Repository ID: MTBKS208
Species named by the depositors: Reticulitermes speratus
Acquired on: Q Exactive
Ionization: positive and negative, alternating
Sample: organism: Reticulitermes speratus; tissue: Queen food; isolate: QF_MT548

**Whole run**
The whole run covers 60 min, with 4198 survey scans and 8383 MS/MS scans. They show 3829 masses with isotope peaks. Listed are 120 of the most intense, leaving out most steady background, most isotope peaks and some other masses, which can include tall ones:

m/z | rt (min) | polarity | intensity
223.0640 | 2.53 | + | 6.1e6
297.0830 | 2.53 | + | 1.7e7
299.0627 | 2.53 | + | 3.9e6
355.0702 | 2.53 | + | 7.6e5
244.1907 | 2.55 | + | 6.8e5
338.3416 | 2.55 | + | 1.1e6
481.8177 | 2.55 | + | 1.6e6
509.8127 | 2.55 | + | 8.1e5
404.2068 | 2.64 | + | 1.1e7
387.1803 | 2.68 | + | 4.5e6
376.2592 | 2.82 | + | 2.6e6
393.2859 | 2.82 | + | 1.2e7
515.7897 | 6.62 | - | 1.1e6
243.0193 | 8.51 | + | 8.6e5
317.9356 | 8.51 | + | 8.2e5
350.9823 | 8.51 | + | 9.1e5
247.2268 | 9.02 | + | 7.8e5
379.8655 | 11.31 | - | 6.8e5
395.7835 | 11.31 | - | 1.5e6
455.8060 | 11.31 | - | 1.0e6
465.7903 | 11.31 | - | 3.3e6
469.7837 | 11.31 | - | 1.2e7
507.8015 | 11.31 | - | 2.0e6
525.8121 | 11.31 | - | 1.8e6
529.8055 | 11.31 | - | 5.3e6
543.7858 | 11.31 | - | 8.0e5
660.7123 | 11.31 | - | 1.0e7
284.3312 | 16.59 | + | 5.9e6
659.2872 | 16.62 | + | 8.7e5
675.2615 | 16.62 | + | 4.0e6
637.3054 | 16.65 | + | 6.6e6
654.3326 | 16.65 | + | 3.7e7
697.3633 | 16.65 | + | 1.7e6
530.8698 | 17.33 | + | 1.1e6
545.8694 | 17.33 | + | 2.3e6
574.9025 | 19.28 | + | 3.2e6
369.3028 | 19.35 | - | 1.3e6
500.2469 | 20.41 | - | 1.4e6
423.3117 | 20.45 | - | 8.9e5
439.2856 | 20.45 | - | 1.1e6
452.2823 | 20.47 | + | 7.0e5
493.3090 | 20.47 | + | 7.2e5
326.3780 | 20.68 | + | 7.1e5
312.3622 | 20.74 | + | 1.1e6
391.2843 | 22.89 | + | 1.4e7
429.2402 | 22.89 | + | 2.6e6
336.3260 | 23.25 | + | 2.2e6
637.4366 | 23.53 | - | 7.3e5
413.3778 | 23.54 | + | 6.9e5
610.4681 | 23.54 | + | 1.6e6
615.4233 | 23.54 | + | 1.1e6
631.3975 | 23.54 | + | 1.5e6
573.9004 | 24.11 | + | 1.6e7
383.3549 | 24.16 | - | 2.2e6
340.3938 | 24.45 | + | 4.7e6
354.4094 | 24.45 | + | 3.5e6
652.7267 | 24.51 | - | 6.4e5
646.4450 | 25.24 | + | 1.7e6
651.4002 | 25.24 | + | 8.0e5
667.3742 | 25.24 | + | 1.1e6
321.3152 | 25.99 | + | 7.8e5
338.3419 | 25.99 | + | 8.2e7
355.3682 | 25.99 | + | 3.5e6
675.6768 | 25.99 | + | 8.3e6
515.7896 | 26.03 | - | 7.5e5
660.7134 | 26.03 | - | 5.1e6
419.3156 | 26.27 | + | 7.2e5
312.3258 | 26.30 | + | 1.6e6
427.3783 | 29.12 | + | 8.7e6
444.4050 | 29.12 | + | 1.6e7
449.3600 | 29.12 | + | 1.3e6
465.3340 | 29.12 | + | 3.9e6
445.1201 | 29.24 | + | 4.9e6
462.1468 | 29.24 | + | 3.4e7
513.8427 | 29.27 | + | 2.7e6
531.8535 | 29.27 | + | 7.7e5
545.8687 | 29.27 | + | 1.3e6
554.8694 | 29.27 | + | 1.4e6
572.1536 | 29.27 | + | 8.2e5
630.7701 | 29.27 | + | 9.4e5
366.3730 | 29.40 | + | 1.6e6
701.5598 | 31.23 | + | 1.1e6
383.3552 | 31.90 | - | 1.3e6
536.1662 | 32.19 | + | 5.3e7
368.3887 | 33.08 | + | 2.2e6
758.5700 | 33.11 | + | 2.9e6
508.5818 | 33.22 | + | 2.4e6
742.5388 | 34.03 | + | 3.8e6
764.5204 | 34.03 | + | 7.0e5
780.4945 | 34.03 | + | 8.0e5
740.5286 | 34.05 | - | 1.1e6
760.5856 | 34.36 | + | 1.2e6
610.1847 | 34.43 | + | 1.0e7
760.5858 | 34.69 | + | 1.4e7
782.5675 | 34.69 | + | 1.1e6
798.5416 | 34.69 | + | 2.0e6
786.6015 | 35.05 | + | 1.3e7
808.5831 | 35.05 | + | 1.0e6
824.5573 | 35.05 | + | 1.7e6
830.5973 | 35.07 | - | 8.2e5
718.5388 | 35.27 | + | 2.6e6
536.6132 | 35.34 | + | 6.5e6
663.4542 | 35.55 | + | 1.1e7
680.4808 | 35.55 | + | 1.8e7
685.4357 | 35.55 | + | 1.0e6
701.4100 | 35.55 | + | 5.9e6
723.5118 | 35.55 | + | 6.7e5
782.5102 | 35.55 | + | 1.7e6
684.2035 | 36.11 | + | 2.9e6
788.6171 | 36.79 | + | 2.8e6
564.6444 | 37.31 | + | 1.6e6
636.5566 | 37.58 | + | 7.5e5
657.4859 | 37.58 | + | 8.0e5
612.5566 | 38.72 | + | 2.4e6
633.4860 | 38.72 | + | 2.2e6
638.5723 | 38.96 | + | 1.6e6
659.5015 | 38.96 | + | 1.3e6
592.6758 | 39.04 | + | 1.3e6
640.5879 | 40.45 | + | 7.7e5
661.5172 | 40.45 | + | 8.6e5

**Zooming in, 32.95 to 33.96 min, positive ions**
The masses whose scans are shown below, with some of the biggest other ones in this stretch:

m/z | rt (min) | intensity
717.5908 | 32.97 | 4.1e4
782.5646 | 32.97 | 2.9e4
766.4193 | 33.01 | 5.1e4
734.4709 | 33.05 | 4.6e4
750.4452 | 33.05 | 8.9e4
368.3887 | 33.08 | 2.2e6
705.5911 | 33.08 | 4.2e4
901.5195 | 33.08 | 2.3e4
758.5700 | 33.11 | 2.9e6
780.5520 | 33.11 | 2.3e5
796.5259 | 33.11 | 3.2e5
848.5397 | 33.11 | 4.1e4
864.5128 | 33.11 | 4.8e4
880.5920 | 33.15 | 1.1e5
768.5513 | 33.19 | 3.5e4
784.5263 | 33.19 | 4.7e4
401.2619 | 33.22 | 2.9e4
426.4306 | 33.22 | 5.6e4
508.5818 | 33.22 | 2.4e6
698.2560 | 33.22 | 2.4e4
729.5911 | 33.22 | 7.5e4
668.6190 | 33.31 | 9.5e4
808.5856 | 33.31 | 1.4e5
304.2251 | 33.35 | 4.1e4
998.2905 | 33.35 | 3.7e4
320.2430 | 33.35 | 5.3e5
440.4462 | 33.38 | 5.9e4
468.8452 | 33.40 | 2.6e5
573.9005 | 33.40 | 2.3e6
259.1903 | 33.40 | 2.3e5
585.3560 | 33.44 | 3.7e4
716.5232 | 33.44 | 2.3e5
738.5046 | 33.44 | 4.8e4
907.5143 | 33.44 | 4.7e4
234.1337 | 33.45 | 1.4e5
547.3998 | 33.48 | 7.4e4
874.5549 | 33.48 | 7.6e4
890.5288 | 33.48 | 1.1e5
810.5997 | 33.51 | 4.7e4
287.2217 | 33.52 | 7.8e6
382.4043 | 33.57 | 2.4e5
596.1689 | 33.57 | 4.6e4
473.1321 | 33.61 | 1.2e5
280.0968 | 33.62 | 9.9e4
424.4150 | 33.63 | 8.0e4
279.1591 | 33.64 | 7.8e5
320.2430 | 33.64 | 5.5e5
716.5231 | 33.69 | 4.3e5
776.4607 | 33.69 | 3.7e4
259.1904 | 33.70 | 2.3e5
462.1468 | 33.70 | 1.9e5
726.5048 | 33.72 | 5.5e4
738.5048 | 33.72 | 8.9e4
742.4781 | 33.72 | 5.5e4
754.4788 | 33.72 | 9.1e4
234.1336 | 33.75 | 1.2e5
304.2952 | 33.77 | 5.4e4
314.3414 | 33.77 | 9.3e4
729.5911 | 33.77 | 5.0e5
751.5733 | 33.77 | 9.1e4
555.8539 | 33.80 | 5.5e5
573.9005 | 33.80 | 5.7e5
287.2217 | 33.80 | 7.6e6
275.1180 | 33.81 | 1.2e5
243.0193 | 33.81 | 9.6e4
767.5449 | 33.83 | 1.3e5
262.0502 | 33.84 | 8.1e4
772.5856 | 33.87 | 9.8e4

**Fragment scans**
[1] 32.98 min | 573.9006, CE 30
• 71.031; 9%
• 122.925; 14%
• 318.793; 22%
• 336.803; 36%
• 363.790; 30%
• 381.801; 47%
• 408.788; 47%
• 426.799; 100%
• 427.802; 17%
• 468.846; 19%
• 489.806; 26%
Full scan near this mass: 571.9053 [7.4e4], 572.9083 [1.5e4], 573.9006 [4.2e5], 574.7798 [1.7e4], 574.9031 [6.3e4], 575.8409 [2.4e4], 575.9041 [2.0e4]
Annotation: Reads as inorganic or metal-containing ion.

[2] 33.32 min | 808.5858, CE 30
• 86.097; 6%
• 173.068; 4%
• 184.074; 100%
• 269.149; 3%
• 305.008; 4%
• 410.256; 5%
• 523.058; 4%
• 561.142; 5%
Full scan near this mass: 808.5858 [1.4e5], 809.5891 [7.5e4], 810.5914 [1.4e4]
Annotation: PC 38:5, C46H82NO8P, [M+H]+; phosphatidylcholine by its class-specific fragments.
Peak formulas, by exact mass: 184.074 C5H15NO4P+; 86.097 C5H12N+

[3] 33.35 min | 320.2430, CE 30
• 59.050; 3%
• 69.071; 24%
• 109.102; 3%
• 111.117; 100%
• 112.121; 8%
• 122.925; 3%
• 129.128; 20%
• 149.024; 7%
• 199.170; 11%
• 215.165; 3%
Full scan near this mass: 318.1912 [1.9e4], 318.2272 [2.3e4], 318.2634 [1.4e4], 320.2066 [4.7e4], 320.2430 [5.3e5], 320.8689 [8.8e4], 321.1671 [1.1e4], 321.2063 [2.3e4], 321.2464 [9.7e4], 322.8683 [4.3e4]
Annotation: Ion C16H34NO5+, likely [M+NH4]+ of C16H30O5; structure open.
Peak formulas, by exact mass: 199.170 C12H23O2+; 129.128 C8H17O+; 111.117 C8H15+; 69.071 C5H9+

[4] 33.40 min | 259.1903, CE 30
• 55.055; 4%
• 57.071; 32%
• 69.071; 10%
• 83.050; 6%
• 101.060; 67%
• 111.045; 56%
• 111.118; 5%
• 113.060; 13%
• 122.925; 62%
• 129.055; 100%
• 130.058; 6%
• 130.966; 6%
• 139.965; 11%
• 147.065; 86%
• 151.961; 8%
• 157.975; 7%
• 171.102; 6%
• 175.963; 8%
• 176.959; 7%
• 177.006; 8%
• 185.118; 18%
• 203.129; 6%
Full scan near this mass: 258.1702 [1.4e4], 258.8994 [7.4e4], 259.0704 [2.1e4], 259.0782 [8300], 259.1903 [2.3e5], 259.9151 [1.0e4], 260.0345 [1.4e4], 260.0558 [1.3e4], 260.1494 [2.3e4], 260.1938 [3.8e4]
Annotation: Ion C14H27O4+, likely [M+H]+ of C14H26O4; structure open. Likely class: Fatty Acyls.
Peak formulas, by exact mass: 203.129 C10H19O4+ (loss of C4H8); 185.118 C10H17O3+ (loss of C4H10O); 171.102 C9H15O3+ (loss of C5H12O); 147.065 C6H11O4+; 129.055 C6H9O3+; 113.060 C6H9O2+; 111.118 C8H15+; 111.045 C6H7O2+; 101.060 C5H9O2+; 83.050 C5H7O+; 69.071 C5H9+; 57.071 C4H9+
Ranked candidates for C14H26O4 [M+H]+: Diisobutyl adipate, CC(C)COC(=O)CCCCC(=O)OCC(C)C, p=49%; dibutyladipate, CCCCOC(=O)CCCCC(=O)OCCCC, p=13%; none of these, p=38%

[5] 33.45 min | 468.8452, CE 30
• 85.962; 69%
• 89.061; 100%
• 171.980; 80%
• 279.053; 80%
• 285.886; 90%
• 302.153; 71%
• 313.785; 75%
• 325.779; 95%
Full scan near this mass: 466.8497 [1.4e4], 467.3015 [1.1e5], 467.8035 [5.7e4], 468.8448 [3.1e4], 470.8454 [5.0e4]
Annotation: Reads as inorganic or metal-containing ion.

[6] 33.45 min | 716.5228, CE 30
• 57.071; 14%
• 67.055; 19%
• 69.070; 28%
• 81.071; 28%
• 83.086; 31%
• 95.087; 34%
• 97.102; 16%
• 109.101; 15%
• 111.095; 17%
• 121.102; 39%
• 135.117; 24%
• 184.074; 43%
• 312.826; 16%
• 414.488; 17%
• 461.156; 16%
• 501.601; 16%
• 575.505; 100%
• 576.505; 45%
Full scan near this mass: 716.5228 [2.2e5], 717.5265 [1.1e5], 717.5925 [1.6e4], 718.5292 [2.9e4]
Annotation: Ion formula C39H75NO8P+; adduct and structure open. Likely class: Glycerophospholipids.
Peak formulas, by exact mass: 575.505 C37H67O4+; 184.074 C5H15NO4P+; 135.117 C10H15+; 121.102 C9H13+; 109.101 C8H13+; 97.102 C7H13+; 95.087 C7H11+; 83.086 C6H11+; 81.071 C6H9+; 69.070 C5H9+; 67.055 C5H7+; 57.071 C4H9+

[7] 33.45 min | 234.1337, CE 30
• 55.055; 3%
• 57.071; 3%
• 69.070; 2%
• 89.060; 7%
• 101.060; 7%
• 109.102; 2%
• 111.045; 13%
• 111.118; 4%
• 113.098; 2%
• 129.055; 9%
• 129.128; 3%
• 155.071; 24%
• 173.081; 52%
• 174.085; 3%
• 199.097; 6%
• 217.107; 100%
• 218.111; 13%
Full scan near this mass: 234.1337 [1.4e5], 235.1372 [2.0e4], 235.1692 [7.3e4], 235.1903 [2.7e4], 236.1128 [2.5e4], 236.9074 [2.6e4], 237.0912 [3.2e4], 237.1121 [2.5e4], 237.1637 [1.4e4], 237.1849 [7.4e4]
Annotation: Ion formula C10H20NO5+; adduct and structure open.
Peak formulas, by exact mass: 217.107 C10H17O5+ (loss of NH3); 199.097 C10H15O4+ (loss of H2O + NH3); 173.081 C8H13O4+ (loss of C2H7NO); 155.071 C8H11O3+; 129.055 C6H9O3+; 111.045 C6H7O2+; 101.060 C5H9O2+; 89.060 C4H9O2+

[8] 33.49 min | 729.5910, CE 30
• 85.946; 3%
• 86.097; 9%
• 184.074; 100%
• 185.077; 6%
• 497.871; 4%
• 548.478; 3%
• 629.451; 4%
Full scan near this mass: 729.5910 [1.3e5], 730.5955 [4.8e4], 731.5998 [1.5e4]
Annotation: Level 3: SM 36:2;O2 | C41H81N2O6P | [M+H]+. Sum composition; the individual chains are not resolved.
Peak formulas, by exact mass: 184.074 C5H15NO4P+; 86.097 C5H12N+

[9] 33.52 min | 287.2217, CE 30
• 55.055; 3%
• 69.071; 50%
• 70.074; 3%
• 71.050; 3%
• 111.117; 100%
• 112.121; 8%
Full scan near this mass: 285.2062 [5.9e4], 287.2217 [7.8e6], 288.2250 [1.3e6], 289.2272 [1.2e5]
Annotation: 2,2,4-Trimethyl-1,3-pentadienol diisobutyrate, CC(C)C(=O)OCC(C)(C)C(OC(=O)C(C)C)C(C)C; C16H30O4, [M+H]+. No standard was run. Likely class: Carboxylic acids and derivatives.
Peak formulas, by exact mass: 111.117 C8H15+; 69.071 C5H9+
Ranked candidates for C16H30O4 [M+H]+: 2,2,4-Trimethyl-1,3-pentadienol diisobutyrate, CC(C)C(=O)OCC(C)(C)C(OC(=O)C(C)C)C(C)C, p=93%; none of these, p=7%

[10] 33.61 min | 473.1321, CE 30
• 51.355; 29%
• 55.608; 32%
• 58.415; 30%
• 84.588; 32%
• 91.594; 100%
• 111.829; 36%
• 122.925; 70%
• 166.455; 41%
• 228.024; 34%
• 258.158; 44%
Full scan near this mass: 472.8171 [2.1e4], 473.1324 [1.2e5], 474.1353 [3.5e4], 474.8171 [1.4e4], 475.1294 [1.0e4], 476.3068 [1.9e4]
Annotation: Best ion formula, uncertain: C21H26KN2O8+. This ion alone may not settle the call. Much of the strong signal is not assigned to this ion.

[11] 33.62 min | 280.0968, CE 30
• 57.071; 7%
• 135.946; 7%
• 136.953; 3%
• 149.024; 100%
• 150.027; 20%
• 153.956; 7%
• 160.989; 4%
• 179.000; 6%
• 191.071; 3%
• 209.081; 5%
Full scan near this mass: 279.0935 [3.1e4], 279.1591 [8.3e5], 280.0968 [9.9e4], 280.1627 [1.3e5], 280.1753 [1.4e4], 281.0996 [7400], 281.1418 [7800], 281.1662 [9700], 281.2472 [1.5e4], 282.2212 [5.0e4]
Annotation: Candidate ion formulas, none certain: C17H14NO3+ 0.62. If right, neutral C17H13NO3, [M+H]+. The spectrum may be mixed.

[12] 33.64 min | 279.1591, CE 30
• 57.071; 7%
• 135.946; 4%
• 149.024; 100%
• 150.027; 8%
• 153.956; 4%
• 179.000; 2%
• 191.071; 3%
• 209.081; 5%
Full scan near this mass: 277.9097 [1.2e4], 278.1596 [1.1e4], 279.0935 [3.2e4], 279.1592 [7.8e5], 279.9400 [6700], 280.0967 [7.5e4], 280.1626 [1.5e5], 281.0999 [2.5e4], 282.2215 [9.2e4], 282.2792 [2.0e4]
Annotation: Tentatively Dibutyl phthalate, CCCCOC(=O)c1ccccc1C(=O)OCCCC or a related isomer (C16H22O4, [M+H]+). Likely class: Benzene and substituted derivatives.
Peak formulas, by exact mass: 209.081 C11H13O4+ (loss of C5H10); 149.024 C8H5O3+; 57.071 C4H9+

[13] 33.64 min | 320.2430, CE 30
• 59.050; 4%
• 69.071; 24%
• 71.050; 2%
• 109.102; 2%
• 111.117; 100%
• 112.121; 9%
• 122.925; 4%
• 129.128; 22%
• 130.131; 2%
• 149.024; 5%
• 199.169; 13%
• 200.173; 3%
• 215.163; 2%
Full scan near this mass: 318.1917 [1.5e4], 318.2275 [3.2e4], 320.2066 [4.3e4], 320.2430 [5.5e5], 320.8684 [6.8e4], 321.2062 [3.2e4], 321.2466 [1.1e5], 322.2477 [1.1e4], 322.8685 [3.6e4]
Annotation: Ion C16H34NO5+, likely [M+NH4]+ of C16H30O5; structure open.
Peak formulas, by exact mass: 199.169 C12H23O2+; 129.128 C8H17O+; 111.117 C8H15+; 69.071 C5H9+; 59.050 C3H7O+

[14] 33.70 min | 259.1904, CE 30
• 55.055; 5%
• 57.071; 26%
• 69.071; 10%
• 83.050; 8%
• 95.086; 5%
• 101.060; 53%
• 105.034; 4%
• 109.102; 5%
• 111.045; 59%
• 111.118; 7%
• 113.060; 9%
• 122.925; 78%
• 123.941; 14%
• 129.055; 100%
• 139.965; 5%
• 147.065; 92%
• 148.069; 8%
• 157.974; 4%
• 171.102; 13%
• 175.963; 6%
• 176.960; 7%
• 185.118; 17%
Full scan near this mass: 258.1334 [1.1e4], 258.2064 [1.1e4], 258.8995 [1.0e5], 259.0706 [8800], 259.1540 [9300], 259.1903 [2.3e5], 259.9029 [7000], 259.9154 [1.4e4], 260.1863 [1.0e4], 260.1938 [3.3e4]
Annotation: Ion C14H27O4+, likely [M+H]+ of C14H26O4; structure open. Likely class: Fatty Acyls.
Peak formulas, by exact mass: 185.118 C10H17O3+ (loss of C4H10O); 171.102 C9H15O3+ (loss of C5H12O); 147.065 C6H11O4+; 129.055 C6H9O3+; 113.060 C6H9O2+; 111.118 C8H15+; 111.045 C6H7O2+; 109.102 C8H13+; 105.034 C7H5O+; 101.060 C5H9O2+; 95.086 C7H11+; 83.050 C5H7O+; 69.071 C5H9+; 57.071 C4H9+; 55.055 C4H7+
Ranked candidates for C14H26O4 [M+H]+: Diisobutyl adipate, CC(C)COC(=O)CCCCC(=O)OCC(C)C, p=49%; dibutyladipate, CCCCOC(=O)CCCCC(=O)OCCCC, p=13%; none of these, p=38%

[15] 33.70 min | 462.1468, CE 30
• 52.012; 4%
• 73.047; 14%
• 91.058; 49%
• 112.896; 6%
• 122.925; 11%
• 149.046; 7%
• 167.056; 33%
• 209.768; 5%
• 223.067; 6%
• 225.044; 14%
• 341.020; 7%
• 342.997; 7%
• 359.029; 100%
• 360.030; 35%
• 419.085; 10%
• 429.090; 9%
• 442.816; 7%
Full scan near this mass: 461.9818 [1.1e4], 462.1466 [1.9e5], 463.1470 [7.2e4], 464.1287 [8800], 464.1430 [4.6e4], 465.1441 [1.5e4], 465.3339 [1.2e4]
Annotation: Reads as siloxane background ion.

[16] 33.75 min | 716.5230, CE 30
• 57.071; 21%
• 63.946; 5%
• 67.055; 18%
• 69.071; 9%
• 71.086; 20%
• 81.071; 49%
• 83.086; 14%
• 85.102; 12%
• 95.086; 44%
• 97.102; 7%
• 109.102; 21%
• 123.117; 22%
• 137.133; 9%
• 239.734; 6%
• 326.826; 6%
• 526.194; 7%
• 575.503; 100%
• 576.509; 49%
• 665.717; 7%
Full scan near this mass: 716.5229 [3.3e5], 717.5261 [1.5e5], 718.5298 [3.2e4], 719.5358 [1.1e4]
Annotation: PE 34:2, C39H74NO8P, [M+H]+; phosphatidylethanolamine by its class-specific fragments.
Peak formulas, by exact mass: 137.133 C10H17+; 123.117 C9H15+; 109.102 C8H13+; 97.102 C7H13+; 95.086 C7H11+; 85.102 C6H13+; 83.086 C6H11+; 81.071 C6H9+; 71.086 C5H11+; 69.071 C5H9+; 67.055 C5H7+; 57.071 C4H9+

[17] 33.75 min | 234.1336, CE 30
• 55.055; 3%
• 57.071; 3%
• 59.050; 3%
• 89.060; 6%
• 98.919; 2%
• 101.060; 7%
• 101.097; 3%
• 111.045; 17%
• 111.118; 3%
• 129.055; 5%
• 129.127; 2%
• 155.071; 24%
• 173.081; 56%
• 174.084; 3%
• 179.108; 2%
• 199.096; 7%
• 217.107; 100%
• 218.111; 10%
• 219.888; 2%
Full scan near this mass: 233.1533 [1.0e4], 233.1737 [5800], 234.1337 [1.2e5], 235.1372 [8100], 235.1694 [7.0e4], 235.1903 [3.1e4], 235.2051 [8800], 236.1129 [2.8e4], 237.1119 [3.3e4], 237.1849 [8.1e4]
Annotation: Ion formula C10H20NO5+; adduct and structure open.
Peak formulas, by exact mass: 217.107 C10H17O5+ (loss of NH3); 199.096 C10H15O4+ (loss of H2O + NH3); 173.081 C8H13O4+ (loss of C2H7NO); 155.071 C8H11O3+; 129.055 C6H9O3+; 111.045 C6H7O2+; 101.060 C5H9O2+; 89.060 C4H9O2+

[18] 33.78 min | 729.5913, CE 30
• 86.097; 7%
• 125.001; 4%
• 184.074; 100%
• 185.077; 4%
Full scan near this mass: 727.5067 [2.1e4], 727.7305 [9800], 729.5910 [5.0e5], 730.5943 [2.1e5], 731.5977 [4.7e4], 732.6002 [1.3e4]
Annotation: SM 36:2;O2, C41H81N2O6P, [M+H]+; sphingomyelin by its class-specific fragments.
Peak formulas, by exact mass: 184.074 C5H15NO4P+; 86.097 C5H12N+

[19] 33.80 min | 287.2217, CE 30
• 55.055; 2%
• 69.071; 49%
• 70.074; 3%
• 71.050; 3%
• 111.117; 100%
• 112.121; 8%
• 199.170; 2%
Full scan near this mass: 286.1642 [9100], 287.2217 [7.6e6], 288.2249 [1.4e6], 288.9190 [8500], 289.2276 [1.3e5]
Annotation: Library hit: 2,2,4-Trimethyl-1,3-pentadienol diisobutyrate; C16H30O4; [M+H]+; CC(C)C(=O)OCC(C)(C)C(OC(=O)C(C)C)C(C)C. No standard was run, so an isomer is possible. Class: Carboxylic acids and derivatives.
Peak formulas, by exact mass: 111.117 C8H15+; 71.050 C4H7O+ (piece *C(=O)C(C)C); 69.071 C5H9+; 55.055 C4H7+

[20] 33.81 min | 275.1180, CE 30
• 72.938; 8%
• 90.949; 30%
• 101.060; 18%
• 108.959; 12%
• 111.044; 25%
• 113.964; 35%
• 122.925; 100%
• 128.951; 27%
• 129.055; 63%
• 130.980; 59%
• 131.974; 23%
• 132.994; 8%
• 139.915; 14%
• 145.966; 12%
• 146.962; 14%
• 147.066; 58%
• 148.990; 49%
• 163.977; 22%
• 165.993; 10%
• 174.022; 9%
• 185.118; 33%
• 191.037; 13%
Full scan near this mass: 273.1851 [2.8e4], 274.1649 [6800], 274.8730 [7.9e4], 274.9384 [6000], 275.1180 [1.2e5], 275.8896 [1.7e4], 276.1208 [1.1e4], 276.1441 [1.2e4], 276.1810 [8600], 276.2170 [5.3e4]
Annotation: Likely iron adduct ion: FeC12H24N2Na+.

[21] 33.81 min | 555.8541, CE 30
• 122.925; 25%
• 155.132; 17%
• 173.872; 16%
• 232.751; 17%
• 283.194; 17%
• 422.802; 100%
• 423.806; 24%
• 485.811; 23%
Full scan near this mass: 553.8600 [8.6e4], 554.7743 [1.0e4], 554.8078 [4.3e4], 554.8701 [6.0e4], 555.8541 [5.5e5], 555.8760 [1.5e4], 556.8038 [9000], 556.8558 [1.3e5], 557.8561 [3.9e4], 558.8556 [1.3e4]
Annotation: Reads as inorganic or metal-containing ion.

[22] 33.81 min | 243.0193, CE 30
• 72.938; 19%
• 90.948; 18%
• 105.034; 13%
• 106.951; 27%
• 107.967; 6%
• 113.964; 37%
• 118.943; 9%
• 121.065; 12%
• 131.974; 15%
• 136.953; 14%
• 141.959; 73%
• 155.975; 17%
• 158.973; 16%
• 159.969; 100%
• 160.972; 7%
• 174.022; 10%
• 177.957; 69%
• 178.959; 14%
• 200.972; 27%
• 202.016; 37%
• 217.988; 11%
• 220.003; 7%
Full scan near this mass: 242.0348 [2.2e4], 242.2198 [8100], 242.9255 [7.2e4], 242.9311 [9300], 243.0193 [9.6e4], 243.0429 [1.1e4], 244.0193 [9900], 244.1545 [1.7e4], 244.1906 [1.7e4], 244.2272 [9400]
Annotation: Reads as inorganic or metal-containing ion. The spectrum may be mixed.

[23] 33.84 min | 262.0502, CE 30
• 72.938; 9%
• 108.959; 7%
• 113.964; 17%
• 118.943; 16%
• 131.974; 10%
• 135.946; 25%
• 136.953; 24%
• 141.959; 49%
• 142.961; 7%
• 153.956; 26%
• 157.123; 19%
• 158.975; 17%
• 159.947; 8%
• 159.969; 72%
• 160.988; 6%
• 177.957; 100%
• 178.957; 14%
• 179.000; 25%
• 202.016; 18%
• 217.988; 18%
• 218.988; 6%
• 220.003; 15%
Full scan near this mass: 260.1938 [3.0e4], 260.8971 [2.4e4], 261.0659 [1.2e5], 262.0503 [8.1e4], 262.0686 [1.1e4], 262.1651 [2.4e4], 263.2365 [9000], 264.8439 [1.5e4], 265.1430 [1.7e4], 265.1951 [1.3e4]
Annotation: Reads as inorganic or metal-containing ion.

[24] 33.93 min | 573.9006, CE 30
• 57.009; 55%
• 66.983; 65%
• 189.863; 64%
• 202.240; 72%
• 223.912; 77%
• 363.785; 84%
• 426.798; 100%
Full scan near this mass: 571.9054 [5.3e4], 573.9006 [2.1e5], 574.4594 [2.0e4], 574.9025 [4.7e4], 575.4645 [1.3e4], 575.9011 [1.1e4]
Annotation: Reads as inorganic or metal-containing ion.

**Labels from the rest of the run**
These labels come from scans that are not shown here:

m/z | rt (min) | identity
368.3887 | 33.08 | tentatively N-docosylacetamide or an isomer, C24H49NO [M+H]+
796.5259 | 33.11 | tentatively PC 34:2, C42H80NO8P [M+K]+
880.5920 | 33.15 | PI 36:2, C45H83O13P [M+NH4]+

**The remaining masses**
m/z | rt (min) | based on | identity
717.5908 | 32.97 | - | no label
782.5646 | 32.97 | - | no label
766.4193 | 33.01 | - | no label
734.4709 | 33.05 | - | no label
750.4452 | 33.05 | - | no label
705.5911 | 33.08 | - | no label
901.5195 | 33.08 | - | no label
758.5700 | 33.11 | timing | probably [M+H]+ of the molecule that gives 796.5259 (tentatively PC 34:2)
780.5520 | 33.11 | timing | probably [M+Na]+ of the molecule that gives 796.5259 (tentatively PC 34:2)
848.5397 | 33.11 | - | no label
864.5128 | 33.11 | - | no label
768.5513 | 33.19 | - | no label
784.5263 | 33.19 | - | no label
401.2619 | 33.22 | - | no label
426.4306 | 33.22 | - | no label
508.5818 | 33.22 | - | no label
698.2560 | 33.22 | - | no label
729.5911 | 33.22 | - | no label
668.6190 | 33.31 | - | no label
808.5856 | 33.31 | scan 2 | PC 38:5, C46H82NO8P [M+H]+
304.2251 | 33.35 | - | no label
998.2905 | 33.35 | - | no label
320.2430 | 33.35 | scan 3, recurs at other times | probably C16H30O5 [M+NH4]+ (perhaps background, or a peak's tail)
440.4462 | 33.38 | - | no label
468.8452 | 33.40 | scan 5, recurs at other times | probably an inorganic or metal-containing ion (perhaps background, or a peak's tail)
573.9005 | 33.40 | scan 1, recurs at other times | probably an inorganic or metal-containing ion (perhaps background, or a peak's tail)
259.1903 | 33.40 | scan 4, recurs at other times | probably C14H26O4 [M+H]+ (perhaps background, or a peak's tail)
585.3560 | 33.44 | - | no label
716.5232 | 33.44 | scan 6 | C39H75NO8P+
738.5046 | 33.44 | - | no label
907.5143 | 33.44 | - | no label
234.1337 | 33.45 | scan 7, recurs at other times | C10H20NO5+ (perhaps background, or a peak's tail)
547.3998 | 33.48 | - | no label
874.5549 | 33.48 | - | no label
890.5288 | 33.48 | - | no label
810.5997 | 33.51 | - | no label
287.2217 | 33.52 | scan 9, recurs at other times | 2,2,4-Trimethyl-1,3-pentadienol diisobutyrate, C16H30O4 [M+H]+, usually a lab contaminant (perhaps background, or a peak's tail)
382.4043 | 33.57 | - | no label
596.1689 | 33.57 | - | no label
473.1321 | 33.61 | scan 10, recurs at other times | tentatively C21H26KN2O8+ (the spectrum may be mixed) (perhaps background, or a peak's tail)
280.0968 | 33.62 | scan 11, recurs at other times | no label (perhaps background, or a peak's tail)
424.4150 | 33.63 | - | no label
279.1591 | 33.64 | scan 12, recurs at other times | tentatively Dibutyl phthalate or an isomer, C16H22O4 [M+H]+, usually a lab contaminant (perhaps background, or a peak's tail)
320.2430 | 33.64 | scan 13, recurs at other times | probably C16H30O5 [M+NH4]+ (perhaps background, or a peak's tail)
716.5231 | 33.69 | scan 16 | PE 34:2, C39H74NO8P [M+H]+
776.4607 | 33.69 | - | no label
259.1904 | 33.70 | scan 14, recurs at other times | probably C14H26O4 [M+H]+ (perhaps background, or a peak's tail)
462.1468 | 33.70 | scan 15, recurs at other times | probably a siloxane background ion (perhaps background, or a peak's tail)
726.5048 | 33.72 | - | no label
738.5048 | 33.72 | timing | probably [M+Na]+ of the molecule that gives 716.5231 (PE 34:2)
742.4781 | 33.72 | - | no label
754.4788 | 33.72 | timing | probably [M+K]+ of the molecule that gives 716.5231 (PE 34:2)
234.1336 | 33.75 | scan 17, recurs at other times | C10H20NO5+ (perhaps background, or a peak's tail)
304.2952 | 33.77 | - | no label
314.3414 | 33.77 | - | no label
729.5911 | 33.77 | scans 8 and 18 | SM 36:2;O2, C41H81N2O6P [M+H]+
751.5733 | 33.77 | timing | probably [M+Na]+ of the molecule that gives 729.5911 (SM 36:2;O2)
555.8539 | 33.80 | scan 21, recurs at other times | probably an inorganic or metal-containing ion (perhaps background, or a peak's tail)
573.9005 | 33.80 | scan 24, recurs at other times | probably an inorganic or metal-containing ion (perhaps background, or a peak's tail)
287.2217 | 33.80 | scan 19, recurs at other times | putatively 2,2,4-Trimethyl-1,3-pentadienol diisobutyrate, C16H30O4 [M+H]+, usually a lab contaminant (perhaps background, or a peak's tail)
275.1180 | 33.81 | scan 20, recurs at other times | probably an iron adduct ion (perhaps background, or a peak's tail)
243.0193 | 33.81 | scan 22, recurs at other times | probably an inorganic or metal-containing ion (perhaps background, or a peak's tail)
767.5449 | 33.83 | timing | probably [M+K]+ of the molecule that gives 729.5911 (SM 36:2;O2)
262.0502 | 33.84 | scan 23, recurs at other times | probably an inorganic or metal-containing ion (perhaps background, or a peak's tail)
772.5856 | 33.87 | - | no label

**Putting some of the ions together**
- At 33.11 min, 3 masses probably come from one molecule, tentatively PC 34:2 (C42H80NO8P): 796.5259 [M+K]+, 758.5700 [M+H]+ and 780.5520 [M+Na]+.
- At 33.69 min, 3 masses probably come from one molecule, PE 34:2 (C39H74NO8P): 716.5231 [M+H]+, 738.5048 [M+Na]+ and 754.4788 [M+K]+.
- At 33.77 min, 3 masses probably come from one molecule, SM 36:2;O2 (C41H81N2O6P): 729.5911 [M+H]+, 751.5733 [M+Na]+ and 767.5449 [M+K]+.